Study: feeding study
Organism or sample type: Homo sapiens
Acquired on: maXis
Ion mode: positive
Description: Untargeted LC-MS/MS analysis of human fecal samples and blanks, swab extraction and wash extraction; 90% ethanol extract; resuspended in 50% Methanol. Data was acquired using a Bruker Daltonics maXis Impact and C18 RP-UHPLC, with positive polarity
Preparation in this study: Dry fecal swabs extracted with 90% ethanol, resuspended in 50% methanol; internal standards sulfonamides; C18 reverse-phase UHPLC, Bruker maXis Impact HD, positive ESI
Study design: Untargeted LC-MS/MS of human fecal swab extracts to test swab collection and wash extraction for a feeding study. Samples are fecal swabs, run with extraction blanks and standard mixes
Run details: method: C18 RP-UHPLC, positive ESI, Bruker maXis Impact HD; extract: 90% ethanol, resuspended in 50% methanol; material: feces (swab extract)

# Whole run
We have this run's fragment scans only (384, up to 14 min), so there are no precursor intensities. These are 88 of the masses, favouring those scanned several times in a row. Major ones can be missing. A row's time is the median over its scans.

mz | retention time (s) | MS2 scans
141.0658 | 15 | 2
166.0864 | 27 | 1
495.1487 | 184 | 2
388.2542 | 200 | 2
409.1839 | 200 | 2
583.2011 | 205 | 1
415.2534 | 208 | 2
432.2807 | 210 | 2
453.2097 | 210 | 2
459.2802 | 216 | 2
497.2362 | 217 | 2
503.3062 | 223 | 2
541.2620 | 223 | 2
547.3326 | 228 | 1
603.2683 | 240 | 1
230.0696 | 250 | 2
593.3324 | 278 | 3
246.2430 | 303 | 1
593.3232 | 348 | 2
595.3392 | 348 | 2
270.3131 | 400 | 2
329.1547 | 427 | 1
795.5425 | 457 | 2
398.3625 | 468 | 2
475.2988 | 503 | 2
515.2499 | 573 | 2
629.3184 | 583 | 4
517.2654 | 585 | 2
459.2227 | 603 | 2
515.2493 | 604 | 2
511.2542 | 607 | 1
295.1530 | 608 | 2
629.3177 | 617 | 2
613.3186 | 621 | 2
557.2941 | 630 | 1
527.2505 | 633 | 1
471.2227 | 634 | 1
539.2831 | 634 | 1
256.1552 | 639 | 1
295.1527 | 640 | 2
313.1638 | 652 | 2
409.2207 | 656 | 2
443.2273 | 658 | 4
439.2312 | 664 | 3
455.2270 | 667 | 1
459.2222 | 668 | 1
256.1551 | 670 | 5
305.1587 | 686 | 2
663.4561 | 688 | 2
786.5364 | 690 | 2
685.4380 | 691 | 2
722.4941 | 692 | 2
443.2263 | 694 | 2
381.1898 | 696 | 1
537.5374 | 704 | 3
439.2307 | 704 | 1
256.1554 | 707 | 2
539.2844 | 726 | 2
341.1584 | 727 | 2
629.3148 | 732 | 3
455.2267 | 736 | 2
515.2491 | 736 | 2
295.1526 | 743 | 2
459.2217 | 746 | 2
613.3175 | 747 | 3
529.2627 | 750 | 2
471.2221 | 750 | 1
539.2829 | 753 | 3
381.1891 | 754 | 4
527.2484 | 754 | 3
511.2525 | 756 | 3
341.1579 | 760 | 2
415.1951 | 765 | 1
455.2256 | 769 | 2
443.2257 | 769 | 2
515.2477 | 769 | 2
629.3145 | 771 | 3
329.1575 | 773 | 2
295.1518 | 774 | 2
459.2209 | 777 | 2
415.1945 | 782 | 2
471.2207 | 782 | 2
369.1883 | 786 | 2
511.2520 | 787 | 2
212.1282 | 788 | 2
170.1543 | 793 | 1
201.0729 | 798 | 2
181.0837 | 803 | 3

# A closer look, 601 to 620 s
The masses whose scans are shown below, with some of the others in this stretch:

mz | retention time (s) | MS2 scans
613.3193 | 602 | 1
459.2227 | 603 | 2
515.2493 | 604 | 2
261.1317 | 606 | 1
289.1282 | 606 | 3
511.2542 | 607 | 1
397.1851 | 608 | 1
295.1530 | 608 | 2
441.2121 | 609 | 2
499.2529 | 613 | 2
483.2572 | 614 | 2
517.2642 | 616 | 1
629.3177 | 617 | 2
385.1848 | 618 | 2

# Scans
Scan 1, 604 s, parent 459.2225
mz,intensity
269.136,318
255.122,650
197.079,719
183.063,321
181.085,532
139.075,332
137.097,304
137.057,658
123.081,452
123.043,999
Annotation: Reads as magnesium adduct ion (MgC16H38N3O8Cl+). (p = 0.57)

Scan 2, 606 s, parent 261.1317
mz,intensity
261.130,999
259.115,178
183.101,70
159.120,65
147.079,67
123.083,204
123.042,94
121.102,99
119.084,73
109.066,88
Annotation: Low-mass fragments fit 121.102 C9H13+.

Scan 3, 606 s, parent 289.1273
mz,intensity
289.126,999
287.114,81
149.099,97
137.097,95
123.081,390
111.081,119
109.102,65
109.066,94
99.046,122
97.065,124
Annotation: Low-mass fragments fit 109.102 C8H13+, 109.066 C7H9O+, 99.046 C5H7O2+. Ranked ion formulas (unconfirmed): C14H25O2S2+, score 0.19; C17H21O2S+, score 0.16.

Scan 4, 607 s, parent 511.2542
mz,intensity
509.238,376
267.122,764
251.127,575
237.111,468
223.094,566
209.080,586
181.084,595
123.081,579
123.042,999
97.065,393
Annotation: No confident match or formula.

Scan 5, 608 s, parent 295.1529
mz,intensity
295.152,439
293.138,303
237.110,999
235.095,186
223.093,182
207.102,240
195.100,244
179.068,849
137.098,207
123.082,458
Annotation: Ion formula probably C14H24NaO5+. A better scan would help confirm this. (p = 0.66).
Assigned peaks: 295.152 precursor | 235.095 C11H16NaO4+ (C3H8O lost) | 223.093 C10H16NaO4+ (C4H8O lost) | 207.102 C12H15O3+ | 137.098 C9H13O+ (C5H11NaO4 lost)

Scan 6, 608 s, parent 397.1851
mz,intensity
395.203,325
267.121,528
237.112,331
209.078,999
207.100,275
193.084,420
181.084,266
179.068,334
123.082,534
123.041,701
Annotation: Likely formula C18H30O8 ([M+Na]+, ion C18H30NaO8+). A better scan would help confirm this. (p = 0.74)

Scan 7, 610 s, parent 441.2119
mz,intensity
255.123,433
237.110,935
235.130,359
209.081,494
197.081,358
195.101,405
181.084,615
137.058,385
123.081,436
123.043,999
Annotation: Ion formula probably C20H34NaO9+. A better scan would help confirm this. (p = 0.66)

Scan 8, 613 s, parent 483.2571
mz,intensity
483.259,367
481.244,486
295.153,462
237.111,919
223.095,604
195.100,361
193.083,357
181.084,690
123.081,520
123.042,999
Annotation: Ranked ion formulas (unconfirmed): C23H40NaO9+, score 0.15.

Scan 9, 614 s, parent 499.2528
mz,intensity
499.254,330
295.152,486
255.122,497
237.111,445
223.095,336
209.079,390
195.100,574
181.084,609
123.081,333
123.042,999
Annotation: Ranked ion formulas (unconfirmed): C23H40NaO10+, score 0.11.

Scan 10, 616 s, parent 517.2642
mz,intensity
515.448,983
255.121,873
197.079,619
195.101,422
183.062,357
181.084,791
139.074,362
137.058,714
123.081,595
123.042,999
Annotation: Unassigned.

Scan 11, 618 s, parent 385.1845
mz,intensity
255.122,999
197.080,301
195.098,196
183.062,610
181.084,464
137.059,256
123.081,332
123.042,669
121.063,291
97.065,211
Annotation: No confident match or formula.

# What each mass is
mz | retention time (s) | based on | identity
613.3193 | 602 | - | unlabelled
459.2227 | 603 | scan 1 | probably a magnesium adduct ion
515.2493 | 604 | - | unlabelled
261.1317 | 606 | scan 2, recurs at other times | unlabelled (perhaps background, or a peak's tail)
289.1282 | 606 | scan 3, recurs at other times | unlabelled (perhaps background, or a peak's tail)
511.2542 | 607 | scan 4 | unlabelled
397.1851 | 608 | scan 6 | probably C18H30O8 [M+Na]+
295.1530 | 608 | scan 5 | tentatively C14H24NaO5+
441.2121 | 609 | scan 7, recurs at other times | tentatively C20H34NaO9+ (perhaps background, or a peak's tail)
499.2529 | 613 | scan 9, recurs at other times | unlabelled (perhaps background, or a peak's tail)
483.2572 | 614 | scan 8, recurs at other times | unlabelled (perhaps background, or a peak's tail)
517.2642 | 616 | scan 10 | unlabelled
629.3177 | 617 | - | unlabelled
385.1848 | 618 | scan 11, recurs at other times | unlabelled (perhaps background, or a peak's tail)